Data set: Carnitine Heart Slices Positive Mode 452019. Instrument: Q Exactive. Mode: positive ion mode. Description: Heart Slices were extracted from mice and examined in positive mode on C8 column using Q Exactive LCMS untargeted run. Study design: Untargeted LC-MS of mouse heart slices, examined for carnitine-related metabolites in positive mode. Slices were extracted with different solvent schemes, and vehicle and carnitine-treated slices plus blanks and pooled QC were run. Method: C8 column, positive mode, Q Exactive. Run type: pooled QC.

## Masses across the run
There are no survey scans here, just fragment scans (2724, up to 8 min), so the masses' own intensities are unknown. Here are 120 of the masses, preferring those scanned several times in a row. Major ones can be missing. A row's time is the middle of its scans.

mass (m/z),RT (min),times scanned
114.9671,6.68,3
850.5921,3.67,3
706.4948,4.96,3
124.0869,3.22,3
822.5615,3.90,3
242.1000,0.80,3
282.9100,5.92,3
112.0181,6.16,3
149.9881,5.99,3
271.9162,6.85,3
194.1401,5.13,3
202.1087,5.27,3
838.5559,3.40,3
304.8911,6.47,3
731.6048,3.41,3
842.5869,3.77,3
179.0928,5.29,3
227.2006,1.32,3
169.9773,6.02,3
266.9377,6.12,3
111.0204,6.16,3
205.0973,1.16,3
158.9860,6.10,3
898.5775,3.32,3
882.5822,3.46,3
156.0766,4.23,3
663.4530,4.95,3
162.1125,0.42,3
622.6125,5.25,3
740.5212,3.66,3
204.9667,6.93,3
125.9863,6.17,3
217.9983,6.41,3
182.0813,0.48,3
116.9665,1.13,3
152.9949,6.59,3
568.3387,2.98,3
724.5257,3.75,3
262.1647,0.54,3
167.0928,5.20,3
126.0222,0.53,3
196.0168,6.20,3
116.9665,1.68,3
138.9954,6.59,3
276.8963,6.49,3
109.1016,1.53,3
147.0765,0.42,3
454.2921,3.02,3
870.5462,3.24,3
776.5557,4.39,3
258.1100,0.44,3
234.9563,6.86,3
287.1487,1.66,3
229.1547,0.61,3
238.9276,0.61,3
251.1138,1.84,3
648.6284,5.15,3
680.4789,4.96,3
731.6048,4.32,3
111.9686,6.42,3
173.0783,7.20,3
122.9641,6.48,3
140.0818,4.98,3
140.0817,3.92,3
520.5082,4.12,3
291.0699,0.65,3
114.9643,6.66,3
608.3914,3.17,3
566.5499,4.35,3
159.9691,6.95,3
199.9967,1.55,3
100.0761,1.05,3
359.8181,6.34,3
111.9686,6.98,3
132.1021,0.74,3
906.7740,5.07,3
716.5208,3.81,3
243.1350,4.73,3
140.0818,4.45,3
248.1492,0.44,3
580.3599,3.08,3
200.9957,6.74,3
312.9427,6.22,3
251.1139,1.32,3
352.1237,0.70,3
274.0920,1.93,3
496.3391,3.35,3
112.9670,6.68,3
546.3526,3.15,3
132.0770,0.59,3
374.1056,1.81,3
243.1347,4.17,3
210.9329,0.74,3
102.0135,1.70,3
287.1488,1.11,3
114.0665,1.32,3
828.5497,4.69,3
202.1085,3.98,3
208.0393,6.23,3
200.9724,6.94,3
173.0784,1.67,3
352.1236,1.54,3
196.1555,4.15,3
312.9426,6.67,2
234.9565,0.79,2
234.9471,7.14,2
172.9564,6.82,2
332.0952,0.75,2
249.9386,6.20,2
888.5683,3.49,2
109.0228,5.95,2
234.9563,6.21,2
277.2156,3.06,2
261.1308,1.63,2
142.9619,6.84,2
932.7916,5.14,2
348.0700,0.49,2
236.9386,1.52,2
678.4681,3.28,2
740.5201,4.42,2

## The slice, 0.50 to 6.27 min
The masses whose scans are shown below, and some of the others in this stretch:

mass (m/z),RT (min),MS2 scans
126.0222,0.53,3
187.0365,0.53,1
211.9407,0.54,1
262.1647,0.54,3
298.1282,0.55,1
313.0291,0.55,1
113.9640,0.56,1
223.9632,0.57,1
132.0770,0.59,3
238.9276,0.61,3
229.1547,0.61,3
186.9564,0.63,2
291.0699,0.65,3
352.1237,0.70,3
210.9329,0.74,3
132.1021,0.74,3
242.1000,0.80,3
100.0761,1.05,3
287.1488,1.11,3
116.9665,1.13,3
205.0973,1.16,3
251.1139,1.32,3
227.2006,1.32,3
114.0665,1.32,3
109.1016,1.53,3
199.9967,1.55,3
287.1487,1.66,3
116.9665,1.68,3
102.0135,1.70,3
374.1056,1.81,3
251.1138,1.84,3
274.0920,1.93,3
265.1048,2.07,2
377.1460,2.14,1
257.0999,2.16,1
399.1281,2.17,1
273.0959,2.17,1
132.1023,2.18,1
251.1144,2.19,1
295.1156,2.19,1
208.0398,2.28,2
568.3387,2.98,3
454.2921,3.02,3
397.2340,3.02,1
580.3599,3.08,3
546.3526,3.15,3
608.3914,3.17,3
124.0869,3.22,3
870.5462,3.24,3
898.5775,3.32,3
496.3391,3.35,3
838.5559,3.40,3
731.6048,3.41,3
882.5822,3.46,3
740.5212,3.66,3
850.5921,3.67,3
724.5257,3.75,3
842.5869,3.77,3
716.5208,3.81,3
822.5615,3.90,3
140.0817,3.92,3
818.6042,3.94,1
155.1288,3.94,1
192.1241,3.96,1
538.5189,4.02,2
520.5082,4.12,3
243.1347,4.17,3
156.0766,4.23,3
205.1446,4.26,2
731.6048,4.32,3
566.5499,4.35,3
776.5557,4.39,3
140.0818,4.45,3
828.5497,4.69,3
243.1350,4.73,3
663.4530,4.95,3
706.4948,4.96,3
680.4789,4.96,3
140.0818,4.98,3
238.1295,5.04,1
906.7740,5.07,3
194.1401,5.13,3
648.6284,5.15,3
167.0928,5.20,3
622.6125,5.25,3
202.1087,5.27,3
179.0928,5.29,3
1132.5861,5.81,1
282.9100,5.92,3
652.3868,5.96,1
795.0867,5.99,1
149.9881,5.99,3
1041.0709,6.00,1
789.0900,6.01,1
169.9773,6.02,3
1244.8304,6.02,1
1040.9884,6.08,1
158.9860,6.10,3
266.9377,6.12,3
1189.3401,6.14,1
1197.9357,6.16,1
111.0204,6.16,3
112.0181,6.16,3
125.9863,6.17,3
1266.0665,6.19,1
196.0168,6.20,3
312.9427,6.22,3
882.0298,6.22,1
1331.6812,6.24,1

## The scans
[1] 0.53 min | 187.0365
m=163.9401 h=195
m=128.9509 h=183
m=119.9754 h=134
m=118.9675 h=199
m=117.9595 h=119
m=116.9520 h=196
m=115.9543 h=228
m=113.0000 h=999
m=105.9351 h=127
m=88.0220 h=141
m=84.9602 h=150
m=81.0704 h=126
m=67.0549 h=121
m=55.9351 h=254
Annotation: Best ion formula, uncertain: C9H8NaO3+. Another ion of the same compound would help confirm this. Much of the strong signal is not assigned to this ion.

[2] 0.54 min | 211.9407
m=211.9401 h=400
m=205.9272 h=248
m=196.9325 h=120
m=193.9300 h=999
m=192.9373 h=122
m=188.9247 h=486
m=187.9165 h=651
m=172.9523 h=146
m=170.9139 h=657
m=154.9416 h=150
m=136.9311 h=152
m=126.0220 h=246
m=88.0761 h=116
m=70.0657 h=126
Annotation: Precursor loses H2O to 193.9300. Formula: undetermined. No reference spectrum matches.

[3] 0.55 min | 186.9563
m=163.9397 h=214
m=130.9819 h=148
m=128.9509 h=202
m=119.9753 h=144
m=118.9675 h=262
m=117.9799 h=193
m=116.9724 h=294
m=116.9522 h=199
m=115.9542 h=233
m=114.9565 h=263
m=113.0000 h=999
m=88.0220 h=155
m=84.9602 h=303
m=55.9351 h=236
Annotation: Reads as inorganic or metal-containing ion.

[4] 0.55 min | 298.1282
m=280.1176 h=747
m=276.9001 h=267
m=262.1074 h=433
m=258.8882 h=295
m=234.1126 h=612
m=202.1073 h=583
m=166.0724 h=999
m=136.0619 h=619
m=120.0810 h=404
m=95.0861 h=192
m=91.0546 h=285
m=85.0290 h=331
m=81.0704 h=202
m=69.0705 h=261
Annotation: Ion C14H20NO6+, likely [M+H]+ of C14H19NO6; structure open. A better scan would help confirm this.
Structure candidates for C14H19NO6 [M+H]+, most likely first: O=C(O)C(Cc1ccccc1)NCC(=O)C(O)C(O)CO: 0.16 | O=C(O)C(Cc1ccccc1)NCC1(O)OCC(O)C1O: 0.12 | not listed: 0.72
Fragment ions: 69.0705: C5H9+ | 81.0704: C6H9+ | 85.0290: C4H5O2+ | 91.0546: C7H7+ | 95.0861: C7H11+ | 120.0810: C8H10N+ | 166.0724: C5H12NO5+ | 202.1073: C9H16NO4+ (loss of C5H4O2) | 234.1126: C13H16NO3+ (loss of CH2O2 + H2O) | 262.1074: C14H16NO4+ (loss of 2 H2O) | 280.1176: C14H18NO5+ (loss of H2O)

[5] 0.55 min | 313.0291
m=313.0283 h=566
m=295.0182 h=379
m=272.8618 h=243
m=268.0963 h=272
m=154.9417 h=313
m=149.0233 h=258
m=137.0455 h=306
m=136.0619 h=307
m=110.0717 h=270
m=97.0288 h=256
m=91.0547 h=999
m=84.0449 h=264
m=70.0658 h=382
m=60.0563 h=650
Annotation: By mass alone: 110.0717 C5H8N3+, 97.0288 C5H5O2+, 91.0547 C7H7+, 84.0449 C4H6NO+, 70.0658 C4H8N+. Ranked ion formulas (unconfirmed): C11H14BrN4O2+ 0.11. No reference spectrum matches.

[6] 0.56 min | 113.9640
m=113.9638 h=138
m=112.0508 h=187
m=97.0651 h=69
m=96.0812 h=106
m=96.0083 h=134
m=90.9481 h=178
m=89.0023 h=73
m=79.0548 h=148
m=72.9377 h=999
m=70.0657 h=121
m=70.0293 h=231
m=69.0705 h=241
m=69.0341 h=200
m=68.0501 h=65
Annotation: Formula: undetermined. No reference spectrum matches.

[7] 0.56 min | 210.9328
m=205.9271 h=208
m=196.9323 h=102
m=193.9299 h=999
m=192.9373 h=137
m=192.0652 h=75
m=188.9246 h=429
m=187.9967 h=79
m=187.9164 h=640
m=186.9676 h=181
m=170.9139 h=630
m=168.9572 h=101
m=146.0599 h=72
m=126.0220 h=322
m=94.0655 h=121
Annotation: Formula: undetermined. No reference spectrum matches.

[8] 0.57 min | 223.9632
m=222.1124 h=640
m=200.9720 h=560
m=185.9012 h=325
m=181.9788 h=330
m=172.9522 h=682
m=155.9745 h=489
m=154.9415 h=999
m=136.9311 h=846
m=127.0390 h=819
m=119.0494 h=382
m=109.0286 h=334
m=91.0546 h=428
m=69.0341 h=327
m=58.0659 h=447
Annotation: Formula: undetermined. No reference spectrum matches.

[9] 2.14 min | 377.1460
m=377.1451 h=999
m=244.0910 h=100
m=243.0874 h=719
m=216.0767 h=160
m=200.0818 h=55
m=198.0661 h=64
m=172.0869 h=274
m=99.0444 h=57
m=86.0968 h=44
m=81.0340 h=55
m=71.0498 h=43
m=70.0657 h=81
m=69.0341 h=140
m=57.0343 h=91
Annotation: [M+H]+ of Riboflavin (C17H20N4O6); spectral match. Cc1cc2nc3c(O)nc(=O)nc-3n(CC(O)C(O)C(O)CO)c2cc1C Isomers are not excluded.
Fragment ions: 57.0343: C3H5O+ | 69.0341: C4H5O+ | 71.0498: C4H7O+ | 81.0340: C5H5O+ | 99.0444: C5H7O2+ | 172.0869: C10H10N3+ | 198.0661: C11H8N3O+ | 200.0818: C11H10N3O+ | 216.0767: C11H10N3O2+ | 377.1451: precursor

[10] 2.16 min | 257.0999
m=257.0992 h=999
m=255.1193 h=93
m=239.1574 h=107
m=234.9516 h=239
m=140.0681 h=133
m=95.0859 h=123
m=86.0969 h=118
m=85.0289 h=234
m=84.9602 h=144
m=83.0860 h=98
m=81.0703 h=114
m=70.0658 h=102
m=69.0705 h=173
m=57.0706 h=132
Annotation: By mass alone: 95.0859 C7H11+, 86.0969 C5H12N+, 85.0289 C4H5O2+, 83.0860 C6H11+, 81.0703 C6H9+, 70.0658 C4H8N+, 69.0705 C5H9+, 57.0706 C4H9+. Formula: undetermined. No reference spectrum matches.

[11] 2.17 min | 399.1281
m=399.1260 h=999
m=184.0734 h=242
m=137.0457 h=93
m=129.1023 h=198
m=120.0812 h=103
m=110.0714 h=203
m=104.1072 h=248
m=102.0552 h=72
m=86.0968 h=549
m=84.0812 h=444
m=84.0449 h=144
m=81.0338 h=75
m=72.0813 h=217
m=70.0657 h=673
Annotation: Comes out with scan 9, and the two masses fit one molecule, C17H20N4O6, as [M+H]+ there and [M+Na]+ here. Without that clue: By mass alone: 120.0812 C8H10N+, 110.0714 C5H8N3+, 104.1072 C5H14NO+, 102.0552 C4H8NO2+, 86.0968 C5H12N+, 84.0812 C5H10N+, 84.0449 C4H6NO+, 81.0338 C5H5O+, 72.0813 C4H10N+, 70.0657 C4H8N+. Ranked ion formulas (unconfirmed): C12H24N4O9P+ 0.08. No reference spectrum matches.

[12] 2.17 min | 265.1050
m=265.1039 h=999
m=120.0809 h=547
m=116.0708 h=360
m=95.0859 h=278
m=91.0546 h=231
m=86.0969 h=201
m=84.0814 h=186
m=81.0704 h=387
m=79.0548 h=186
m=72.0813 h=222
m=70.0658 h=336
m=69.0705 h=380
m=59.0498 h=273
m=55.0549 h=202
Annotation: By mass alone: 120.0809 C8H10N+, 116.0708 C5H10NO2+, 95.0859 C7H11+, 91.0546 C7H7+, 86.0969 C5H12N+, 84.0814 C5H10N+, 81.0704 C6H9+, 79.0548 C6H7+, 72.0813 C4H10N+, 70.0658 C4H8N+, 69.0705 C5H9+, 59.0498 C3H7O+, 55.0549 C4H7+. Formula: undetermined. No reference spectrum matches.

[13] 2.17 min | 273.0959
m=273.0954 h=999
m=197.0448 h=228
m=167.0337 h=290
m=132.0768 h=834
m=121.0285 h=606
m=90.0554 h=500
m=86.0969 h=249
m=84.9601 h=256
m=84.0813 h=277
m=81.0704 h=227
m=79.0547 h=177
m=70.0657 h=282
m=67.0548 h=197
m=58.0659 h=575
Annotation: Precursor loses C2H8NO4P to 132.0768. By mass alone: 90.0554 C3H8NO2+, 86.0969 C5H12N+, 84.0813 C5H10N+, 81.0704 C6H9+, 79.0547 C6H7+, 70.0657 C4H8N+, 67.0548 C5H7+, 58.0659 C3H8N+. Formula: undetermined. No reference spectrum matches.

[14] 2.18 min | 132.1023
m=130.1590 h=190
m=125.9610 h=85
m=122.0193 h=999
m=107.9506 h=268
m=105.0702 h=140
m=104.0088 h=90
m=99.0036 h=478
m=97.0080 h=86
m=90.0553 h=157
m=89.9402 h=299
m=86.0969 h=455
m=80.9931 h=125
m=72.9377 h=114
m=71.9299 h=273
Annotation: Ion C6H14NO2+, likely [M+H]+ of C6H13NO2; structure open. Much of the strong signal is not assigned to this ion.

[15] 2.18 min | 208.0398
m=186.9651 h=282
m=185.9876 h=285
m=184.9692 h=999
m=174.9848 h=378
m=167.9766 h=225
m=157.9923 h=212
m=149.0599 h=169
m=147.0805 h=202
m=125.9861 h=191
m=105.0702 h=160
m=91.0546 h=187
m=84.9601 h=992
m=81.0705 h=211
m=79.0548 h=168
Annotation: Formula: undetermined. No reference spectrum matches.

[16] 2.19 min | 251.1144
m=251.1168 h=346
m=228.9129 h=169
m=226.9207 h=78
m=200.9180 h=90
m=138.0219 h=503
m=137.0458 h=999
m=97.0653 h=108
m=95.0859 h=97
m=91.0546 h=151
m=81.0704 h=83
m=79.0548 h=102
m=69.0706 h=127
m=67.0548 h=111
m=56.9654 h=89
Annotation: By mass alone: 97.0653 C6H9O+, 95.0859 C7H11+, 91.0546 C7H7+, 81.0704 C6H9+, 79.0548 C6H7+, 69.0706 C5H9+, 67.0548 C5H7+. Ranked ion formulas (unconfirmed): C11H15N4O3+ 0.12. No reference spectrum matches.

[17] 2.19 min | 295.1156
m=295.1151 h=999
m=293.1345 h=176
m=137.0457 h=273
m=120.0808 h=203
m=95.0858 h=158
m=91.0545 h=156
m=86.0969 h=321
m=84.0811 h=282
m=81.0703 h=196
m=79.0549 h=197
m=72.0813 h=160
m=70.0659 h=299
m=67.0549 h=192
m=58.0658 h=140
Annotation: By mass alone: 120.0808 C8H10N+, 95.0858 C7H11+, 91.0545 C7H7+, 86.0969 C5H12N+, 84.0811 C5H10N+, 81.0703 C6H9+, 79.0549 C6H7+, 72.0813 C4H10N+, 70.0659 C4H8N+, 67.0549 C5H7+, 58.0658 C3H8N+. Formula: undetermined. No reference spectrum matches.

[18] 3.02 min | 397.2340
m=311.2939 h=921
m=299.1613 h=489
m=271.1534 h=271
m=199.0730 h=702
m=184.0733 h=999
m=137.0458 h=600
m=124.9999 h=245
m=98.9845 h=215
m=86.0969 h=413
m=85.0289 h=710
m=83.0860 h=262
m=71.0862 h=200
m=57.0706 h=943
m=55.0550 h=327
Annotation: By mass alone: 86.0969 C5H12N+, 85.0289 C4H5O2+, 83.0860 C6H11+, 71.0862 C5H11+, 57.0706 C4H9+, 55.0550 C4H7+. Formula: undetermined. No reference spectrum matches.

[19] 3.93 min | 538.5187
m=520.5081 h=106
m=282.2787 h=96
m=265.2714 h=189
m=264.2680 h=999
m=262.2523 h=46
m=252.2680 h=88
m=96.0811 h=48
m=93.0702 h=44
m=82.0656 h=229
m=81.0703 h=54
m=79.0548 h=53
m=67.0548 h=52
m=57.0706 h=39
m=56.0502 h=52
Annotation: Level 3: Cer 18:1;O2/16:0 | C34H67NO3 | [M+H]+.
Fragment ions: 56.0502: C3H6N+ | 67.0548: C5H7+ | 79.0548: C6H7+ | 81.0703: C6H9+ | 82.0656: C5H8N+ | 93.0702: C7H9+ | 96.0811: C6H10N+ | 264.2680: C18H34N+ | 282.2787: C18H36NO+ | 520.5081: C34H66NO2+ (loss of H2O)

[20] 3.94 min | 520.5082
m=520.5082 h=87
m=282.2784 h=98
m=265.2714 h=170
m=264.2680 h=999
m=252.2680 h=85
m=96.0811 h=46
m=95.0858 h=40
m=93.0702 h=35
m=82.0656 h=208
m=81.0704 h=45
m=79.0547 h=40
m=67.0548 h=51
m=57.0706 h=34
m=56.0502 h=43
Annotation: Level 3: Cer 18:1;O2/16:0 | C34H67NO3 | [M+H-H2O]+.
Fragment ions: 56.0502: C3H6N+ | 67.0548: C5H7+ | 79.0547: C6H7+ | 81.0704: C6H9+ | 82.0656: C5H8N+ | 95.0858: C7H11+ | 96.0811: C6H10N+ | 520.5082: precursor

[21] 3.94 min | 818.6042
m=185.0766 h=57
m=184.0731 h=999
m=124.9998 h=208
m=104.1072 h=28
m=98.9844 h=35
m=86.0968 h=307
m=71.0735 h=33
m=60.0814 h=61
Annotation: [M+H]+ of PC O-40:7, C48H84NO7P (rule-based lipid annotation).
Fragment ions: 60.0814: C3H10N+ | 86.0968: C5H12N+ | 124.9998: C2H6O4P+ | 184.0731: C5H15NO4P+

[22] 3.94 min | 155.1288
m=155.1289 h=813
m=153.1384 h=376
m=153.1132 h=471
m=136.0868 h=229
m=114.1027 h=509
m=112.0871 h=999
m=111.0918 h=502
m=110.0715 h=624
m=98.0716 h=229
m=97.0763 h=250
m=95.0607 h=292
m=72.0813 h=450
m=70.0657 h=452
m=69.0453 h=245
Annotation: Composition C7H15N4+; not identified further.
Fragment ions: 69.0453: C3H5N2+ (loss of C4H10N2) | 70.0657: C4H8N+ (loss of C3H7N3) | 72.0813: C4H10N+ (loss of C3H5N3) | 95.0607: C5H7N2+ (loss of C2H8N2) | 97.0763: C5H9N2+ (loss of C2H6N2) | 98.0716: C4H8N3+ (loss of C3H7N) | 110.0715: C5H8N3+ (loss of C2H7N) | 111.0918: C6H11N2+ (loss of CH4N2) | 112.0871: C5H10N3+ (loss of C2H5N) | 114.1027: C5H12N3+ (loss of C2H3N) | 155.1289: precursor

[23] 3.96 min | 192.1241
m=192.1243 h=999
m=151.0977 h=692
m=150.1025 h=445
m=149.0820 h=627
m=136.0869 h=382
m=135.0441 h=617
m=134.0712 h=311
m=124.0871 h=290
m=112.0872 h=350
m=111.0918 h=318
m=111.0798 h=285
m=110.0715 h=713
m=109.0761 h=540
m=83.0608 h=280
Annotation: Best ion formula, uncertain: C9H14N5+.
Fragment ions: 83.0608: C4H7N2+ | 109.0761: C6H9N2+ (loss of C3H5N3) | 110.0715: C5H8N3+ (loss of C4H6N2) | 111.0918: C6H11N2+ (loss of C3H3N3) | 112.0872: C5H10N3+ (loss of C4H4N2) | 124.0871: C6H10N3+ (loss of C3H4N2) | 134.0712: C7H8N3+ (loss of C2H6N2) | 136.0869: C7H10N3+ (loss of C2H4N2) | 149.0820: C7H9N4+ (loss of C2H5N) | 150.1025: C8H12N3+ (loss of CH2N2) | 151.0977: C7H11N4+ (loss of C2H3N) | 192.1243: precursor

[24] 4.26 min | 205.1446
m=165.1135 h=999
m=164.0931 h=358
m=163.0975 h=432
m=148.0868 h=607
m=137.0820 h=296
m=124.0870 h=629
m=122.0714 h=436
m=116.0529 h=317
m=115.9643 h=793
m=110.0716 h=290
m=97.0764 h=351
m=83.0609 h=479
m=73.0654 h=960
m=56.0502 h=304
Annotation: Precursor loses C3H6 to 163.0975, C5H8 to 137.0820. By mass alone: 148.0868 C8H10N3+, 124.0870 C6H10N3+, 122.0714 C6H8N3+, 110.0716 C5H8N3+, 97.0764 C5H9N2+, 83.0609 C4H7N2+, 73.0654 C4H9O+, 56.0502 C3H6N+. Formula: undetermined. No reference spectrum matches.

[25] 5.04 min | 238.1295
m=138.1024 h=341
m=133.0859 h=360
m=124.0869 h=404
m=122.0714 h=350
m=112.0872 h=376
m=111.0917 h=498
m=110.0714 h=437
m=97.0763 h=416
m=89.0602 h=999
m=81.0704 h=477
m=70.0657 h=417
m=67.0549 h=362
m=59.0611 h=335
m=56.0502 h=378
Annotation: Best ion formula, uncertain: C10H16N5O2+. Another ion of the same compound would help confirm this.
Fragment ions: 56.0502: C3H6N+ | 59.0611: C2H7N2+ | 67.0549: C5H7+ | 70.0657: C4H8N+ | 81.0704: C6H9+ | 97.0763: C5H9N2+ | 110.0714: C5H8N3+ | 111.0917: C6H11N2+ | 112.0872: C5H10N3+ | 122.0714: C6H8N3+ | 124.0869: C6H10N3+ | 138.1024: C7H12N3+

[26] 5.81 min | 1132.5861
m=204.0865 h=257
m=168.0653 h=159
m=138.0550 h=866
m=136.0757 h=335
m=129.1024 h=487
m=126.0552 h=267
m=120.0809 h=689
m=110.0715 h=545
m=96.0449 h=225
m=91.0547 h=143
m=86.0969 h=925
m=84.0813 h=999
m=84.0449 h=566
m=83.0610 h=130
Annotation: By mass alone: 120.0809 C8H10N+, 110.0715 C5H8N3+, 96.0449 C5H6NO+, 91.0547 C7H7+, 86.0969 C5H12N+, 84.0813 C5H10N+, 84.0449 C4H6NO+, 83.0610 C4H7N2+. Formula: undetermined. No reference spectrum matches.

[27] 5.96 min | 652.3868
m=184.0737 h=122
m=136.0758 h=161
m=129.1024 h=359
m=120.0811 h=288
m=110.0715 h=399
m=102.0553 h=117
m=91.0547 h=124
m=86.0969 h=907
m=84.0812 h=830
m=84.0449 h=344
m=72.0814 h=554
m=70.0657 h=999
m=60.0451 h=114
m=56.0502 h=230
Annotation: By mass alone: 120.0811 C8H10N+, 110.0715 C5H8N3+, 102.0553 C4H8NO2+, 91.0547 C7H7+, 86.0969 C5H12N+, 84.0812 C5H10N+, 84.0449 C4H6NO+, 72.0814 C4H10N+, 70.0657 C4H8N+, 60.0451 C2H6NO+, 56.0502 C3H6N+. Formula: undetermined. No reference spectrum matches.

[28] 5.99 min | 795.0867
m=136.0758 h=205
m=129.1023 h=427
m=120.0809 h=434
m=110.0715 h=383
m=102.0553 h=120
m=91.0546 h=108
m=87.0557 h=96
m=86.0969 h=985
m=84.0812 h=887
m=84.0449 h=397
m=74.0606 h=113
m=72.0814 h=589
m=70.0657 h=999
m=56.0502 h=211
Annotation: By mass alone: 120.0809 C8H10N+, 110.0715 C5H8N3+, 102.0553 C4H8NO2+, 91.0546 C7H7+, 87.0557 C3H7N2O+, 86.0969 C5H12N+, 84.0812 C5H10N+, 84.0449 C4H6NO+, 74.0606 C3H8NO+, 72.0814 C4H10N+, 70.0657 C4H8N+, 56.0502 C3H6N+. Formula: undetermined. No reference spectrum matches.

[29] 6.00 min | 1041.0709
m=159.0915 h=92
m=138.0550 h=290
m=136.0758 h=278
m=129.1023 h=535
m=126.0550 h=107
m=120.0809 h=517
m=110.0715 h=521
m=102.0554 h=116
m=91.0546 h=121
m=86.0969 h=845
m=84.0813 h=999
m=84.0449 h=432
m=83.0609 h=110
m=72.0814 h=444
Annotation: By mass alone: 159.0915 C10H11N2+, 120.0809 C8H10N+, 110.0715 C5H8N3+, 102.0554 C4H8NO2+, 91.0546 C7H7+, 86.0969 C5H12N+, 84.0813 C5H10N+, 84.0449 C4H6NO+, 83.0609 C4H7N2+, 72.0814 C4H10N+. Formula: undetermined. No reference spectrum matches.

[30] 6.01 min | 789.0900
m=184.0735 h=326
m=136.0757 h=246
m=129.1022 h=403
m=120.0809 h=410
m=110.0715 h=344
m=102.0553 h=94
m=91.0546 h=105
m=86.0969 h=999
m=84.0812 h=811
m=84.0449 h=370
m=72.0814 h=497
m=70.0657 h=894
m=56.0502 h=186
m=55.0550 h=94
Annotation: By mass alone: 120.0809 C8H10N+, 110.0715 C5H8N3+, 102.0553 C4H8NO2+, 91.0546 C7H7+, 86.0969 C5H12N+, 84.0812 C5H10N+, 84.0449 C4H6NO+, 72.0814 C4H10N+, 70.0657 C4H8N+, 56.0502 C3H6N+, 55.0550 C4H7+. Formula: undetermined. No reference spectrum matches.

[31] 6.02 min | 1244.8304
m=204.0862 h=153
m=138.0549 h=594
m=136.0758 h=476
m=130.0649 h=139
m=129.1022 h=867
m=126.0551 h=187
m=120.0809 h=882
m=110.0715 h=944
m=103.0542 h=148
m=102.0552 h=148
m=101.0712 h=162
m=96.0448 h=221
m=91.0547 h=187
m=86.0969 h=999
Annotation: By mass alone: 130.0649 C9H8N+, 120.0809 C8H10N+, 110.0715 C5H8N3+, 103.0542 C8H7+, 102.0552 C4H8NO2+, 101.0712 C4H9N2O+, 96.0448 C5H6NO+, 91.0547 C7H7+, 86.0969 C5H12N+. Formula: undetermined. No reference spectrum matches.

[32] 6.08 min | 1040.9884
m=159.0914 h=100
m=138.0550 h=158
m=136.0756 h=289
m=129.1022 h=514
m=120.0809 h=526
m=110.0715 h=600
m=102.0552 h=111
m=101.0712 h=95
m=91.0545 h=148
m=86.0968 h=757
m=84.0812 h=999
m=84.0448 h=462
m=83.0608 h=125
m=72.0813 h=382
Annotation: By mass alone: 159.0914 C10H11N2+, 120.0809 C8H10N+, 110.0715 C5H8N3+, 102.0552 C4H8NO2+, 101.0712 C4H9N2O+, 91.0545 C7H7+, 86.0968 C5H12N+, 84.0812 C5H10N+, 84.0448 C4H6NO+, 83.0608 C4H7N2+, 72.0813 C4H10N+. Formula: undetermined. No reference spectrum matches.

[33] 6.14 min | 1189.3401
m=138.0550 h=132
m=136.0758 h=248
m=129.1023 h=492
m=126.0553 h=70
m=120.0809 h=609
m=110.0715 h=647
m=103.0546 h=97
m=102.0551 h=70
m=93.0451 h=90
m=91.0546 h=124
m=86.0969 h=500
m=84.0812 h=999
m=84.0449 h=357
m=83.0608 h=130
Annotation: By mass alone: 126.0553 C6H8NO2+, 120.0809 C8H10N+, 110.0715 C5H8N3+, 103.0546 C8H7+, 102.0551 C4H8NO2+, 93.0451 C5H5N2+, 91.0546 C7H7+, 86.0969 C5H12N+, 84.0812 C5H10N+, 84.0449 C4H6NO+, 83.0608 C4H7N2+. Formula: undetermined. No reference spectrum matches.

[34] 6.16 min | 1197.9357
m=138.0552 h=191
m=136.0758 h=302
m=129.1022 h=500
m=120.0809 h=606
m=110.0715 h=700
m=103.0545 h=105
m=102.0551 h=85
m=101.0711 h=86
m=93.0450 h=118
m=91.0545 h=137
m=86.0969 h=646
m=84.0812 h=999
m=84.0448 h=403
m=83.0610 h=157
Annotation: By mass alone: 120.0809 C8H10N+, 110.0715 C5H8N3+, 103.0545 C8H7+, 102.0551 C4H8NO2+, 101.0711 C4H9N2O+, 93.0450 C5H5N2+, 91.0545 C7H7+, 86.0969 C5H12N+, 84.0812 C5H10N+, 84.0448 C4H6NO+, 83.0610 C4H7N2+. Formula: undetermined. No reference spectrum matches.

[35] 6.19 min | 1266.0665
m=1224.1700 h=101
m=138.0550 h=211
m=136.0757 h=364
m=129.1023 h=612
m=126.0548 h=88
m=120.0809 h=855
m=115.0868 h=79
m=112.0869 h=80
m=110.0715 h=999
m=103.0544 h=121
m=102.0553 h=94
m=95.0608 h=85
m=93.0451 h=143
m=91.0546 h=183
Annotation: By mass alone: 120.0809 C8H10N+, 115.0868 C5H11N2O+, 112.0869 C5H10N3+, 110.0715 C5H8N3+, 103.0544 C8H7+, 102.0553 C4H8NO2+, 95.0608 C5H7N2+, 93.0451 C5H5N2+, 91.0546 C7H7+. Formula: undetermined. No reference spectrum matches.

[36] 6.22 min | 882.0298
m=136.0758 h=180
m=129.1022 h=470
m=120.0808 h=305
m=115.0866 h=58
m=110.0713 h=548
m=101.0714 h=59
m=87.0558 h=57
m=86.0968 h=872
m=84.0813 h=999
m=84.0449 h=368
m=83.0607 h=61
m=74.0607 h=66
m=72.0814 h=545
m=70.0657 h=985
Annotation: By mass alone: 120.0808 C8H10N+, 115.0866 C5H11N2O+, 110.0713 C5H8N3+, 101.0714 C4H9N2O+, 87.0558 C3H7N2O+, 86.0968 C5H12N+, 84.0813 C5H10N+, 84.0449 C4H6NO+, 83.0607 C4H7N2+, 74.0607 C3H8NO+, 72.0814 C4H10N+, 70.0657 C4H8N+. Formula: undetermined. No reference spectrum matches.

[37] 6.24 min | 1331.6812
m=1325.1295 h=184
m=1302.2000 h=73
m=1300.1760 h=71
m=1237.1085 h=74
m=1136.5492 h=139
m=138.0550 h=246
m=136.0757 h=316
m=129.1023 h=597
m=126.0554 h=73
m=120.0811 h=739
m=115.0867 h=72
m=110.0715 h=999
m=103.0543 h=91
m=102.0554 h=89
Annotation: By mass alone: 126.0554 C6H8NO2+, 120.0811 C8H10N+, 115.0867 C5H11N2O+, 110.0715 C5H8N3+, 103.0543 C8H7+, 102.0554 C4H8NO2+. Formula: undetermined. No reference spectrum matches.

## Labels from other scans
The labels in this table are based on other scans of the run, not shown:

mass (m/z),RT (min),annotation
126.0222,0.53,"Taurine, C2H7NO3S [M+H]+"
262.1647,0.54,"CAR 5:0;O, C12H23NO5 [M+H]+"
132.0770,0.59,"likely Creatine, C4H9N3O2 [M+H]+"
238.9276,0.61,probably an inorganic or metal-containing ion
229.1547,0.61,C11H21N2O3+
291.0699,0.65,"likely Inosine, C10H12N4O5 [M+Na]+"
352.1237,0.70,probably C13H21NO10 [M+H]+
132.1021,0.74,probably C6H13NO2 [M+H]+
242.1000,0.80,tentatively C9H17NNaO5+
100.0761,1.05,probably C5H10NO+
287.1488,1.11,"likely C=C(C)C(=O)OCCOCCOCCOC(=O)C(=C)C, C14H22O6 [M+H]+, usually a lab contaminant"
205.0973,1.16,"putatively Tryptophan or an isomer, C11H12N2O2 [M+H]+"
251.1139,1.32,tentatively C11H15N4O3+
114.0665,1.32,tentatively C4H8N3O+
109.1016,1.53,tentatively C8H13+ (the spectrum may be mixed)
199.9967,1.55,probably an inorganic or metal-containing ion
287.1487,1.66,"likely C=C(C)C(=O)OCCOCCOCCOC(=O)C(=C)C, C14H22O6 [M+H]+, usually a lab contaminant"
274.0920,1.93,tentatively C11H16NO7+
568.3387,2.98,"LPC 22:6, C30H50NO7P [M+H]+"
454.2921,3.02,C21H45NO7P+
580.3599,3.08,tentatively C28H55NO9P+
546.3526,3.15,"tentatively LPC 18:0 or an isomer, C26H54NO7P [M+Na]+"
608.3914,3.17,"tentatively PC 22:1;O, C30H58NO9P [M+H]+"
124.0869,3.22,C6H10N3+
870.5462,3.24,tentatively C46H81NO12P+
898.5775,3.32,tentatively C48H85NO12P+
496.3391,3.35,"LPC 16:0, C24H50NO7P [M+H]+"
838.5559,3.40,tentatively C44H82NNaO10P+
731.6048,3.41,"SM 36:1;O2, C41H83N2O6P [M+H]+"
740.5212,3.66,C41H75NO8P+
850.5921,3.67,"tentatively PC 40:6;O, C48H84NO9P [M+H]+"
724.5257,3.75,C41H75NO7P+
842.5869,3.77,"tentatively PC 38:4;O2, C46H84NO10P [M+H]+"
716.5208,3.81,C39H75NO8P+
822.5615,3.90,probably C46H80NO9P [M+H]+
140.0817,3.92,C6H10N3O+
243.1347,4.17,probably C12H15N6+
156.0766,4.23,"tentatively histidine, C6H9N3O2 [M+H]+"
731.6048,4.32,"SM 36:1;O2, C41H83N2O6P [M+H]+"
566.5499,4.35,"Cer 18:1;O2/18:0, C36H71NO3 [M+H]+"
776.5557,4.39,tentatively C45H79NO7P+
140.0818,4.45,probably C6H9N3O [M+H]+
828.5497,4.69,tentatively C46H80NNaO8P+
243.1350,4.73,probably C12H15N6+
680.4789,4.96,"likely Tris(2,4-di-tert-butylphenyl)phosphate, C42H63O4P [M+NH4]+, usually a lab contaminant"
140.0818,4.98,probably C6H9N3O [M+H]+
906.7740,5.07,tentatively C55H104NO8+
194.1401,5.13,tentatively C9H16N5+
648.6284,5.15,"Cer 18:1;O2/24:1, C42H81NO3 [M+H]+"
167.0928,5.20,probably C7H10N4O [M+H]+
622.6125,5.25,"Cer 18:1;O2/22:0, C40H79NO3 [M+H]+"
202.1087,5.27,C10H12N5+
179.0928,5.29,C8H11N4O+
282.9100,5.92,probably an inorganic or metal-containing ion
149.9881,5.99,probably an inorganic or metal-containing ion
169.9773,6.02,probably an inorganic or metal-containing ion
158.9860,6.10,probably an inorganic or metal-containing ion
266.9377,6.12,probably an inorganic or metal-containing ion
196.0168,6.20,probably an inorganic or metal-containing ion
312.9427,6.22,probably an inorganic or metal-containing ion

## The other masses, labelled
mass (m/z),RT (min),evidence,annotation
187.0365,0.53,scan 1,tentatively C9H8NaO3+ (the spectrum may be mixed)
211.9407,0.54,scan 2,unknown
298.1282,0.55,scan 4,probably C14H19NO6 [M+H]+
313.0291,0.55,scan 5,unknown
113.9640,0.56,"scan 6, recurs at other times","unknown (perhaps background, or a peak's tail)"
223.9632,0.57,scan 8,unknown
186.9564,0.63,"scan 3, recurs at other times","probably an inorganic or metal-containing ion (perhaps background, or a peak's tail)"
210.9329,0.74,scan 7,unknown
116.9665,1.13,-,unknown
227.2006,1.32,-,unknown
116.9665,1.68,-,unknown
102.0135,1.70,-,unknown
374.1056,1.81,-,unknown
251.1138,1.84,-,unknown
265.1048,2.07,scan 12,unknown
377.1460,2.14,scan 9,"putatively Riboflavin, C17H20N4O6 [M+H]+"
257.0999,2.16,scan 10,unknown
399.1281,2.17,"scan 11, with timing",probably [M+Na]+ of the molecule that gives 377.1460 (putatively Riboflavin)
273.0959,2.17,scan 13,unknown
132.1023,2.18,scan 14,probably C6H13NO2 [M+H]+ (the spectrum may be mixed)
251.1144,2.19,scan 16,unknown
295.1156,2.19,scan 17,unknown
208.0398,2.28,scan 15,unknown
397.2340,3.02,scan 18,unknown
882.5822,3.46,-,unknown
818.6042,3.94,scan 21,"PC O-40:7, C48H84NO7P [M+H]+"
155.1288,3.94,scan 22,C7H15N4+
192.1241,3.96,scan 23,tentatively C9H14N5+
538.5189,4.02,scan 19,"Cer 18:1;O2/16:0, C34H67NO3 [M+H]+"
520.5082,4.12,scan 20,"Cer 18:1;O2/16:0, C34H67NO3 [M+H-H2O]+"
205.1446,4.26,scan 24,unknown
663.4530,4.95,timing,"probably [M+H]+ of the molecule that gives 680.4789 (likely Tris(2,4-di-tert-butylphenyl)phosphate), usually a lab contaminant"
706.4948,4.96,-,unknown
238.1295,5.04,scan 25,tentatively C10H16N5O2+
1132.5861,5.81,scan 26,unknown
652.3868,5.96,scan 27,unknown
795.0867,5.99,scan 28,unknown
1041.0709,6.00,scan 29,unknown
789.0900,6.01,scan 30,unknown
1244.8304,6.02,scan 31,unknown
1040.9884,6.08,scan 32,unknown
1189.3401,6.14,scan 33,unknown
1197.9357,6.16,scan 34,unknown
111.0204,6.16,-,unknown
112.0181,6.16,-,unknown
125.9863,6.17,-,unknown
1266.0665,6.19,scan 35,unknown
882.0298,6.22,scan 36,unknown
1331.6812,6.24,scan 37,unknown

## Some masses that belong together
- At 2.14 min, 2 masses probably come from one molecule, putatively Riboflavin (C17H20N4O6): 377.1460 [M+H]+ and 399.1281 [M+Na]+.
- At 4.96 min, 2 masses probably come from one molecule, likely Tris(2,4-di-tert-butylphenyl)phosphate (C42H63O4P), usually a lab contaminant: 680.4789 [M+NH4]+ and 663.4530 [M+H]+.